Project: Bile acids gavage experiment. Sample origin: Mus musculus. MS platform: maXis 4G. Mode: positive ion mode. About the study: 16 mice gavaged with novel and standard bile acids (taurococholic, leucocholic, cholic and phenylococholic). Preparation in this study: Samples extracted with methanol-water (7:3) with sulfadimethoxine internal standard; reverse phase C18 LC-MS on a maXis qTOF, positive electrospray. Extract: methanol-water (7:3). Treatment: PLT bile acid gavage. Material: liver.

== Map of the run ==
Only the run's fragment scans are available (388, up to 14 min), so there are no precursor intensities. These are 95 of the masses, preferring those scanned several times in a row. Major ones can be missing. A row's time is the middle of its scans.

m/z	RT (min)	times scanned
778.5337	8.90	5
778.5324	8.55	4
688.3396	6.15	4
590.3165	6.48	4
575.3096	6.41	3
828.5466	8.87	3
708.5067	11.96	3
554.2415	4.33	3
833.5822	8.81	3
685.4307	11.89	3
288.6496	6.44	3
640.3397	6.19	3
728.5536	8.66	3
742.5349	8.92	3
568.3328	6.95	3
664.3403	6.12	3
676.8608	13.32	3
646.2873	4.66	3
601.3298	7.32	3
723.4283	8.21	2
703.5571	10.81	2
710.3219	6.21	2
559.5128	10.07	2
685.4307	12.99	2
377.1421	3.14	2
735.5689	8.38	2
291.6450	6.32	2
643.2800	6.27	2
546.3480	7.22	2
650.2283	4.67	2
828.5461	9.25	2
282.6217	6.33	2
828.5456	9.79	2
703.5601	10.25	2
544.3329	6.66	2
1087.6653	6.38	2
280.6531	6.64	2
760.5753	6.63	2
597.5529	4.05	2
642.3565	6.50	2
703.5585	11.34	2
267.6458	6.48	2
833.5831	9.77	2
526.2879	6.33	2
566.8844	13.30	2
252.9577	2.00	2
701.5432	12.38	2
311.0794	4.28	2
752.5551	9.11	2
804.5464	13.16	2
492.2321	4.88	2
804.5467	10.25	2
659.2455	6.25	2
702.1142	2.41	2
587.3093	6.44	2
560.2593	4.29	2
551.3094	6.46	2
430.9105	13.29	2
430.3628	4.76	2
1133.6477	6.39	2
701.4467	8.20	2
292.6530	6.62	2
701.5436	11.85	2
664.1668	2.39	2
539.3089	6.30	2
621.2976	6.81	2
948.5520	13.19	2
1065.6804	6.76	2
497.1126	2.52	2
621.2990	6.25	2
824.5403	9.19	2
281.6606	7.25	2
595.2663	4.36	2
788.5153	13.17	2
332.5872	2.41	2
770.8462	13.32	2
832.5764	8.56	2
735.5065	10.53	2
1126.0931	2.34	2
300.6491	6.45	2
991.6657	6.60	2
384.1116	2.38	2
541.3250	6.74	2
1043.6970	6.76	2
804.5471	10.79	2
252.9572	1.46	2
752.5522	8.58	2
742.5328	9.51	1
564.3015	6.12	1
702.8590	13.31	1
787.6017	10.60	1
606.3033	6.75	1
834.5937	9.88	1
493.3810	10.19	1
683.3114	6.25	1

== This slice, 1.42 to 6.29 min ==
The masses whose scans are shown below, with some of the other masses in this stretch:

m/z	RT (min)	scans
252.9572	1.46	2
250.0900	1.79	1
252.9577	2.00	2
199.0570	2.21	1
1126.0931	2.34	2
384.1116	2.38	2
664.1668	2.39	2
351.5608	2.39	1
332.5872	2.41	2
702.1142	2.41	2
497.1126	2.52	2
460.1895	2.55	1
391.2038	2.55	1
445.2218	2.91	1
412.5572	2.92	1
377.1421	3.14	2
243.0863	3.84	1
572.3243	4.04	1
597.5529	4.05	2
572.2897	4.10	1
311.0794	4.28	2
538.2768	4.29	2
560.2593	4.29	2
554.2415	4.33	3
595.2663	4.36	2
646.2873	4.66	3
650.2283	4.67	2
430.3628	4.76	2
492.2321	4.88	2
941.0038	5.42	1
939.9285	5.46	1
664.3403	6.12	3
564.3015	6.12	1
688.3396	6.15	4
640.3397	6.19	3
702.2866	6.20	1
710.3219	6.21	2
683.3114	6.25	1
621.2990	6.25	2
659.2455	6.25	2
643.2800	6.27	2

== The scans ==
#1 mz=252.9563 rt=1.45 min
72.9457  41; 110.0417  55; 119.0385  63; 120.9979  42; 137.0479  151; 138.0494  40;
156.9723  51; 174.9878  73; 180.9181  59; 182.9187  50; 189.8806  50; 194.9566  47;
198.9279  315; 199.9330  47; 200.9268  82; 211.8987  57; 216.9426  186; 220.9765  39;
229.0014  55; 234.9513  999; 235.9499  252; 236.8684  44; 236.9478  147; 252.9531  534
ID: Likely inorganic or metal-containing ion. (p = 0.80)

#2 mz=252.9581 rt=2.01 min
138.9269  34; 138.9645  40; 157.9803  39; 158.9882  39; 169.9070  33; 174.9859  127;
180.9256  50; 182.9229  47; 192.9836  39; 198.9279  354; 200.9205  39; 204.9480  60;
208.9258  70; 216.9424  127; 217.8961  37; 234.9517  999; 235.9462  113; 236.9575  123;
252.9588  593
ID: Likely inorganic or metal-containing ion. (p = 0.80)

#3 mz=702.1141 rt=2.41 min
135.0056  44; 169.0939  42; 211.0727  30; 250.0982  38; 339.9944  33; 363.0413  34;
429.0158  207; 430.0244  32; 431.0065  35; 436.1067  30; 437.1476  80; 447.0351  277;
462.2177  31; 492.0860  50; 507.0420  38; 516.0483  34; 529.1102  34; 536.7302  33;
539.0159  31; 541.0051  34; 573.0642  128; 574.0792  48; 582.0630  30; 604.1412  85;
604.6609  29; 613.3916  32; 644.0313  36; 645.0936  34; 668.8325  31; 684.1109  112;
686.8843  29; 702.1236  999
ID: Neutral losses: H2O to 684.1109, H3PO4 to 604.1412.

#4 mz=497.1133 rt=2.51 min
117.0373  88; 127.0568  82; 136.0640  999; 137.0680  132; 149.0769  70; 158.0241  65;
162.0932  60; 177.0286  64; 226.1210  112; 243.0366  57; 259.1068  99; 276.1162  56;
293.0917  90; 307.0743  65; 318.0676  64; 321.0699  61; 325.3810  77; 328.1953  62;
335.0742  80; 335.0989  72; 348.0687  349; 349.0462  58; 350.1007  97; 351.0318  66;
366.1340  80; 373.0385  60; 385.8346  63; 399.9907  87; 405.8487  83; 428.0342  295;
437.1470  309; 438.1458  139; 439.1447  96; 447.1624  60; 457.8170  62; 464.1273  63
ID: Tentative composition C18H22N6O9P+. (p = 0.51).
Peak formulas, by exact mass:
m/z 348.0687 C10H15N5O7P+
m/z 366.1340 C15H21N5O4P+
Candidates for C18H21N6O9P [M+H]+, with the chance of each:
2-Amino-3-hydroxy-4-methylbenzoyl-AMP, Cc1ccc(C(=O)OP(=O)(O)OCC2OC(n3cnc4c(N)ncnc43)C(O)C2O)c(N)c1O (0.40)
not listed (0.60)

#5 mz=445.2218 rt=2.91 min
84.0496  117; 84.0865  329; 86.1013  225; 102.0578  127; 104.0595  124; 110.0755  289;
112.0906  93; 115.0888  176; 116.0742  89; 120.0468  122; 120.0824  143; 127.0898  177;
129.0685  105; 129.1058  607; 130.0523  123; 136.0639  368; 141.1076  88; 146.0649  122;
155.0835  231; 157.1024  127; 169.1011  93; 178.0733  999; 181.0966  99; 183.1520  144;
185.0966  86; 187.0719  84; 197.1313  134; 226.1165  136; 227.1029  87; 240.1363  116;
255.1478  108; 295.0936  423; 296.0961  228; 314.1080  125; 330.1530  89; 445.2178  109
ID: By mass alone: 169.1011 C13H13+, 157.1024 C12H13+.

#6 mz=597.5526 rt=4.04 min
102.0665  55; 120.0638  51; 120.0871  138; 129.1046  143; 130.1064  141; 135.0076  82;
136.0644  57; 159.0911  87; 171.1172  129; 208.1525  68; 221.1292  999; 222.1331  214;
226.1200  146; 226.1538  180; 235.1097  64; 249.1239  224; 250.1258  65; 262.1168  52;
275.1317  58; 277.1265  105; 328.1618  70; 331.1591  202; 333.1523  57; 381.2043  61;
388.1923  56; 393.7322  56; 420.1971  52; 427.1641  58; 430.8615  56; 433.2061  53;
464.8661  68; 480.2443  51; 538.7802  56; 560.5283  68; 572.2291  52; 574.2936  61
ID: By mass alone: 171.1172 C13H15+. Formula candidates: C36H73N2O4+, score 0.16.

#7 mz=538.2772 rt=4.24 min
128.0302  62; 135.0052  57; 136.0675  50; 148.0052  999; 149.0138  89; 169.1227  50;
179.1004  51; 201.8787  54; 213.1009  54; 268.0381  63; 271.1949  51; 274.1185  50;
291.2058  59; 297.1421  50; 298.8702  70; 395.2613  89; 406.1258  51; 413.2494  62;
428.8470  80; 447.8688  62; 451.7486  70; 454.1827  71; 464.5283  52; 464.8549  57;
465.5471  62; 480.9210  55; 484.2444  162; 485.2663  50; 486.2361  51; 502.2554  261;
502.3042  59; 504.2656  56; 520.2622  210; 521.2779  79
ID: C26H45NNaO7S+; most likely C26H45NO7S as [M+Na]+. No structure assigned. (p = 0.77). Likely class: Steroids and steroid derivatives.
Peak formulas, by exact mass:
m/z 135.0052 C5H4NaO3+
m/z 148.0052 C2H7NNaO3S+
m/z 169.1227 C10H17O2+

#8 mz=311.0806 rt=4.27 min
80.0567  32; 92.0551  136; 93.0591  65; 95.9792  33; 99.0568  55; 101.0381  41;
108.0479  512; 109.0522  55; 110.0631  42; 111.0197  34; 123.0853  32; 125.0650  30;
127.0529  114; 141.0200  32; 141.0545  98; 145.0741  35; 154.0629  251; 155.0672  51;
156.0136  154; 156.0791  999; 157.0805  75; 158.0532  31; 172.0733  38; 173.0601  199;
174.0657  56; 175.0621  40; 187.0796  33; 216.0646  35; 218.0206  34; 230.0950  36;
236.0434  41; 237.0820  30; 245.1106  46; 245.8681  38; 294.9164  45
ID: Likely Sulfadimethoxine, COc1cc(NS(=O)(=O)c2ccc(N)cc2)nc(OC)n1 (C12H14N4O4S, [M+H]+). (p = 0.78).
Peak formulas, by exact mass:
m/z 101.0381 C8H5+
m/z 108.0479 C3H10NOS+
m/z 141.0545 C7H9O3+
m/z 154.0629 C8H10O3+•
Candidates for C12H14N4O4S [M+H]+, with the chance of each:
Sulfadimethoxine, COc1cc(NS(=O)(=O)c2ccc(N)cc2)nc(OC)n1 (0.78)
Sulfadoxine, COc1ncnc(NS(=O)(=O)c2ccc(N)cc2)c1OC (0.08)
sulphamoprine, COc1cc(OC)nc(NS(=O)(=O)c2ccc(N)cc2)n1 (0.07)
not listed (0.07)

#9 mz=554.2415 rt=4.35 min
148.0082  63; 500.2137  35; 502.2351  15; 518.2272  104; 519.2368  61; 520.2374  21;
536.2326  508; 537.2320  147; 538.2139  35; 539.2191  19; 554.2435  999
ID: Neutral losses: H2O to 536.2326, 2 H2O to 518.2272. Formula candidates: C27H42NO7P2+, score 0.89. Top candidate: [M+H]+ of C27H41NO7P2. Assuming C27H42NO7P2+: peaks explained: 538.2139 C26H38NO7P2+, 536.2326 C27H40NO6P2+, 500.2137 C27H36NO4P2+.

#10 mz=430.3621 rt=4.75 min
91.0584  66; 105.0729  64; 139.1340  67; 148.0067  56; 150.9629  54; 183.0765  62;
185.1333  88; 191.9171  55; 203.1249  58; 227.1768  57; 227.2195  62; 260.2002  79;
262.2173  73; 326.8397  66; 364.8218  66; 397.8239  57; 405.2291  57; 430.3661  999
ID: Tentative composition C28H48NO2+. A better scan would help confirm this.

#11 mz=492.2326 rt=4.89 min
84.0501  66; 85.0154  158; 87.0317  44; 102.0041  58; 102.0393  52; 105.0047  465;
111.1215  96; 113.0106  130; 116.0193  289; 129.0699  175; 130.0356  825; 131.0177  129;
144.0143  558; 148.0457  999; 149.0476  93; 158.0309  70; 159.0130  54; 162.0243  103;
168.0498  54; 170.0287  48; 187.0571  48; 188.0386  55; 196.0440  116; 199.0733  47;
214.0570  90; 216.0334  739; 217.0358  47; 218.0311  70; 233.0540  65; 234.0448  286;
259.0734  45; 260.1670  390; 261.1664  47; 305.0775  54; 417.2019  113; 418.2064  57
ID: C21H38N3O8S+; most likely C21H37N3O8S as [M+H]+. No structure assigned. (p = 0.95). Likely class: Carboxylic acids and derivatives.
Peak formulas, by exact mass:
m/z 113.0106 C4H3NO3+•
m/z 129.0699 C10H9+
m/z 158.0309 C2H8NO7+
m/z 162.0243 C8H6N2S+•
m/z 168.0498 C4H10NO6+
m/z 170.0287 C3H8NO7+
m/z 188.0386 C7H10NO3S+
m/z 214.0570 C5H12NO8+
m/z 216.0334 C8H10NO4S+
m/z 218.0311 C7H8NO7+
m/z 234.0448 C8H12NO5S+
m/z 260.1670 C13H26NO2S+
m/z 261.1664 C17H25S+
Candidates for C21H37N3O8S [M+H]+, with the chance of each:
CCCCCCCCOC(=O)CCSCC(NC(=O)CCC(N)C(=O)O)C(=O)NCC(=O)O (in silico) (0.11)
CCCCC(CC)COC(=O)CCSCC(NC(=O)CCC(N)C(=O)O)C(=O)NCC(=O)O (in silico) (0.06)
not listed (0.83)

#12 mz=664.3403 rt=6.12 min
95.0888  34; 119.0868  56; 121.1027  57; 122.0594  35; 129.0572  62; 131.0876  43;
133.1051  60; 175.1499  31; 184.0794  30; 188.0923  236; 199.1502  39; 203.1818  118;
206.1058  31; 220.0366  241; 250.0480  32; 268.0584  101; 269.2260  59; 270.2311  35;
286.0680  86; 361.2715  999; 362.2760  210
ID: C31H55NO12P+; most likely C31H54NO12P as [M+H]+. No structure assigned. (p = 0.78).
Peak formulas, by exact mass:
m/z 119.0868 C9H11+
m/z 188.0923 C8H14NO4+
m/z 220.0366 C7H11NO5P+
m/z 268.0584 C8H15NO7P+
m/z 269.2260 C20H29+
m/z 286.0680 C8H17NO8P+
m/z 361.2715 C23H37O3+
Candidates for C31H54NO12P [M+H]+, with the chance of each:
CCCCCC=CCC=CCC=CCC=CCCCC(=O)OC(CO)COP(=O)(O)OCCNCC1(O)OCC(O)C(O)C1O (in silico) (0.15)
CCCCCC=CCC=CCC=CCC=CCCCC(=O)OCC(O)COP(=O)(O)OCCNCC1(O)OCC(O)C(O)C1O (in silico) (0.05)
not listed (0.80)

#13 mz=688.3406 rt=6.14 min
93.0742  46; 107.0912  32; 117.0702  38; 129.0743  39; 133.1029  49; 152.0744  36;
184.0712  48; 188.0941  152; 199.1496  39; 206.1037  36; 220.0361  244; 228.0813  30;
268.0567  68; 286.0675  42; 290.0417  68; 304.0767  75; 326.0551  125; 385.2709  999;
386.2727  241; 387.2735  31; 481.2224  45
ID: Tentative composition C33H55NO12P+. (p = 0.66).
Peak formulas, by exact mass:
m/z 220.0361 C7H11NO5P+
m/z 268.0567 C8H15NO7P+
m/z 290.0417 C10H13NO7P+
m/z 326.0551 C14H15O7P+•
m/z 385.2709 C18H42O6P+
m/z 481.2224 C21H38O10P+
Candidates for C33H54NO12P [M+H]+, with the chance of each:
CCC=CCC=CCC=CCC=CCC=CCC=CCCC(=O)OC(CO)COP(=O)(O)OCCNCC1(O)OCC(O)C(O)C1O (0.33)
CCC=CCC=CCC=CCC=CCC=CCC=CCCC(=O)OCC(O)COP(=O)(O)OCCNCC1(O)OCC(O)C(O)C1O (0.14)
not listed (0.53)

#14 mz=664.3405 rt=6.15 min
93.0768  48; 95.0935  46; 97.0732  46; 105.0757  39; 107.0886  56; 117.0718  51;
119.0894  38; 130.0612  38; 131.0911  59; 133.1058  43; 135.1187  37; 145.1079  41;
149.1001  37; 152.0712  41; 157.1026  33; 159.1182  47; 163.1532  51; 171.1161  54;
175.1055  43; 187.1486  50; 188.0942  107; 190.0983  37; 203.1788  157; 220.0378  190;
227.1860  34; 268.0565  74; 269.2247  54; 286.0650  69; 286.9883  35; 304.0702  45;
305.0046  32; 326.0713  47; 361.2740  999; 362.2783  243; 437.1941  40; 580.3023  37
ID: C31H55NO12P+; most likely C31H54NO12P as [M+H]+. No structure assigned. (p = 0.76).
Peak formulas, by exact mass:
m/z 152.0712 C8H10NO2+
m/z 159.1182 C12H15+
m/z 171.1161 C13H15+
m/z 187.1486 C14H19+
m/z 203.1788 C15H23+
m/z 220.0378 C7H11NO5P+
m/z 268.0565 C8H15NO7P+
m/z 361.2740 C23H37O3+
Candidates for C31H54NO12P [M+H]+, with the chance of each:
CCCCCC=CCC=CCC=CCC=CCCCC(=O)OC(CO)COP(=O)(O)OCCNCC1(O)OCC(O)C(O)C1O (in silico) (0.15)
CCCCCC=CCC=CCC=CCC=CCCCC(=O)OCC(O)COP(=O)(O)OCCNCC1(O)OCC(O)C(O)C1O (in silico) (0.05)
not listed (0.80)

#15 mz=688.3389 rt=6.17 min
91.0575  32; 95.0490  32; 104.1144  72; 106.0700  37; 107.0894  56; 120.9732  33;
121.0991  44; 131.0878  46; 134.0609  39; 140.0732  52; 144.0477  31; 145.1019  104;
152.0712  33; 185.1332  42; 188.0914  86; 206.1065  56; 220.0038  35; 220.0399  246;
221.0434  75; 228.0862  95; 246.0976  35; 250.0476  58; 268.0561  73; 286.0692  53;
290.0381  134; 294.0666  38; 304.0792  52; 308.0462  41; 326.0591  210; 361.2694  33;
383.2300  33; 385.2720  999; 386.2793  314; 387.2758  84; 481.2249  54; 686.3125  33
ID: C33H55NO12P+; most likely C33H54NO12P as [M+H]+. No structure assigned. A better scan would help confirm this. (p = 0.75).
Peak formulas, by exact mass:
m/z 145.1019 C11H13+
m/z 185.1332 C14H17+
m/z 188.0914 C8H14NO4+
m/z 228.0862 C10H14NO5+
m/z 250.0476 C8H13NO6P+
m/z 286.0692 C8H17NO8P+
m/z 304.0792 C8H19NO9P+
m/z 308.0462 C17H11NO3P+
m/z 386.2793 C25H38O3+•
Candidates for C33H54NO12P [M+H]+, with the chance of each:
CCC=CCC=CCC=CCC=CCC=CCC=CCCC(=O)OC(CO)COP(=O)(O)OCCNCC1(O)OCC(O)C(O)C1O (0.27)
CCC=CCC=CCC=CCC=CCC=CCC=CCCC(=O)OCC(O)COP(=O)(O)OCCNCC1(O)OCC(O)C(O)C1O (0.24)
not listed (0.49)

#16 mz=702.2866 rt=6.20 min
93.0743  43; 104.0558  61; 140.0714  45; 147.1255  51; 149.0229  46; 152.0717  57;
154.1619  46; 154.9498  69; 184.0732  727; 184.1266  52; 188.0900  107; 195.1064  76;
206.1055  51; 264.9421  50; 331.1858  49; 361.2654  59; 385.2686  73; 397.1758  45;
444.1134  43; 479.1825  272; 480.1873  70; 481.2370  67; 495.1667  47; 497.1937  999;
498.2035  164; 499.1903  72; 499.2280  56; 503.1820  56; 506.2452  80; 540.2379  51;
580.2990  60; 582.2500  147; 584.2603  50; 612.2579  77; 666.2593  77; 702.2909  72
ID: By mass alone: 152.0717 C8H10NO2+, 147.1255 C5H15N4O+.

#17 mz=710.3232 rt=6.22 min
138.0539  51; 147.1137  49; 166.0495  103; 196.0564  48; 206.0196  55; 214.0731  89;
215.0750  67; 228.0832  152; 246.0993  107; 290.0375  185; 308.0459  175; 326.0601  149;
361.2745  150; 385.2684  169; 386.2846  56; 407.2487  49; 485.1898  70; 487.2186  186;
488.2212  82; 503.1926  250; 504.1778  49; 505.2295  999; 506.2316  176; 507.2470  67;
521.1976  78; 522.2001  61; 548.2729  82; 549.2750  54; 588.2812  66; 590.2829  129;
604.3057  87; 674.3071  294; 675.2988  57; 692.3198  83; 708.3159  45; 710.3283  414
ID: Comes out with scan 15, and together they fit one molecule, C33H54NO12P, as [M+H]+ there and [M+Na]+ here. That would make the ion C33H54NNaO12P+.
Peak formulas, by exact mass:
m/z 166.0495 C8H8NO3+
m/z 206.0196 C4H10NNaO5P+
m/z 215.0750 C6H15O8+
m/z 228.0832 C8H15NNaO5+
m/z 504.1778 C23H32NNaO8P+
m/z 507.2470 C25H41NaO7P+
m/z 692.3198 C33H52NNaO11P+ (H2O lost)
m/z 710.3283 precursor

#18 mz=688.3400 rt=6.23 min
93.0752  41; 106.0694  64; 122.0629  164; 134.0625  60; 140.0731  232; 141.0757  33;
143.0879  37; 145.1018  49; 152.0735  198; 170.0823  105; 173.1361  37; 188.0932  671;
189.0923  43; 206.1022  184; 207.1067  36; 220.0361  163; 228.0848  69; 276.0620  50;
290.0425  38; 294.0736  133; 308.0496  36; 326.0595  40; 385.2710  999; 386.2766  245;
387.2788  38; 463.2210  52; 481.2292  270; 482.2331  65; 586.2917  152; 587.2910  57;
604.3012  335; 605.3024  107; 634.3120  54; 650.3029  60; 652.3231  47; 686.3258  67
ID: [M+H]+ of C33H54NO12P; a weak lead is CCC=CCC=CCC=CCC=CCC=CCC=CCCC(=O)OC(CO)COP(=O)(O)OCCNCC1(O)OCC(O)C(O)C1O or something close to it. (p = 0.51).
Peak formulas, by exact mass:
m/z 145.1018 C11H13+
m/z 170.0823 C8H12NO3+
m/z 188.0932 C8H14NO4+
m/z 189.0923 C12H13O2+
m/z 206.1022 C8H16NO5+
m/z 220.0361 C7H11NO5P+
m/z 276.0620 C10H15NO6P+
m/z 294.0736 C10H17NO7P+
m/z 385.2710 C18H42O6P+
m/z 586.2917 C32H45NO7P+
m/z 652.3231 C33H51NO10P+ (2 H2O lost)
Candidates for C33H54NO12P [M+H]+, with the chance of each:
CCC=CCC=CCC=CCC=CCC=CCC=CCCC(=O)OC(CO)COP(=O)(O)OCCNCC1(O)OCC(O)C(O)C1O (0.37)
CCC=CCC=CCC=CCC=CCC=CCC=CCCC(=O)OCC(O)COP(=O)(O)OCCNCC1(O)OCC(O)C(O)C1O (0.33)
not listed (0.30)

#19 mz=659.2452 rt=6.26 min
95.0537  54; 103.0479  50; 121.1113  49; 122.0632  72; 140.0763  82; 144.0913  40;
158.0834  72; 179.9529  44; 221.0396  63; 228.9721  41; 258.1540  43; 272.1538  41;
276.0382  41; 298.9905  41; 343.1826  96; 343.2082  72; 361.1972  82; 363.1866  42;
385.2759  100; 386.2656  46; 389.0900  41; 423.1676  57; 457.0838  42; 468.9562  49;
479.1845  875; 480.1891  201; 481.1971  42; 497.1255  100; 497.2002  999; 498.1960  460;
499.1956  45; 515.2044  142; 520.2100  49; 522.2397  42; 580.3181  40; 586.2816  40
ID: Neutral losses: C6H10O5 to 497.2002, C6H12O6 to 479.1845.

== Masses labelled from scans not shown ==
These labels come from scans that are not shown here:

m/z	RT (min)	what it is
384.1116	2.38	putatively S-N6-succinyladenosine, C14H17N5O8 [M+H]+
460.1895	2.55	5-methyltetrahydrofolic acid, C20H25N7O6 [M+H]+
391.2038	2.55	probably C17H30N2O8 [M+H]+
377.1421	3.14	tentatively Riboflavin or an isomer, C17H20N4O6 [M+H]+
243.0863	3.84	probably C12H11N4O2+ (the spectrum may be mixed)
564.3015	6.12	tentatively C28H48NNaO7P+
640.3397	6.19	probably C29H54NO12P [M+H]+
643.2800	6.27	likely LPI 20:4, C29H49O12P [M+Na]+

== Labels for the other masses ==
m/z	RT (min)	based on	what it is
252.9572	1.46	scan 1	probably an inorganic or metal-containing ion
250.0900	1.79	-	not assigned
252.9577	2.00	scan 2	probably an inorganic or metal-containing ion
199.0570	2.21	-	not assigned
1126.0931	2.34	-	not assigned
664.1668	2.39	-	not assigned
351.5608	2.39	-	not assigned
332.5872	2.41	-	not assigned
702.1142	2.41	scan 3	not assigned
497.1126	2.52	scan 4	tentatively C18H22N6O9P+
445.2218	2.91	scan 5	not assigned
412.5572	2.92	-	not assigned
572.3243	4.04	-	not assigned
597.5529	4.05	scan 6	not assigned
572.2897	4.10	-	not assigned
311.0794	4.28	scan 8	likely Sulfadimethoxine, C12H14N4O4S [M+H]+, often an added standard
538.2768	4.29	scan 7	probably C26H45NO7S [M+Na]+
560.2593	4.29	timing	probably [M+2Na-H]+ of the molecule that gives 538.2768 (C26H45NO7S)
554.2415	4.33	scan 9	not assigned
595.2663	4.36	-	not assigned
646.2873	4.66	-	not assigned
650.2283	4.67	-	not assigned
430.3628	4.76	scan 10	tentatively C28H48NO2+
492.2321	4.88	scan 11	probably C21H37N3O8S [M+H]+
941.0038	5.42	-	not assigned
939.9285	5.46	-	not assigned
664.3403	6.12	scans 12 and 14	probably C31H54NO12P [M+H]+
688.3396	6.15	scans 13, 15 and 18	tentatively CCC=CCC=CCC=CCC=CCC=CCC=CCCC(=O)OC(CO)COP(=O)(O)OCCNCC1(O)OCC(O)C(O)C1O or an isomer, C33H54NO12P [M+H]+
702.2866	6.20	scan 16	not assigned
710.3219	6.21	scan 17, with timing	probably [M+Na]+ of the molecule that gives 688.3396 (C33H54NO12P)
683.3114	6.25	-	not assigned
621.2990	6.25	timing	probably [M+H]+ of the molecule that gives 643.2800 (likely LPI 20:4)
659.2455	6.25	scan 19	not assigned

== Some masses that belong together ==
- At 4.29 min, 2 masses probably come from one molecule, C26H45NO7S: 538.2768 [M+Na]+ and 560.2593 [M+2Na-H]+.
- At 6.15 min, 2 masses probably come from one molecule, tentatively CCC=CCC=CCC=CCC=CCC=CCC=CCCC(=O)OC(CO)COP(=O)(O)OCCNCC1(O)OCC(O)C(O)C1O or an isomer (C33H54NO12P): 688.3396 [M+H]+ and 710.3219 [M+Na]+.
- At 6.27 min, 2 masses probably come from one molecule, likely LPI 20:4 (C29H49O12P): 643.2800 [M+Na]+ and 621.2990 [M+H]+.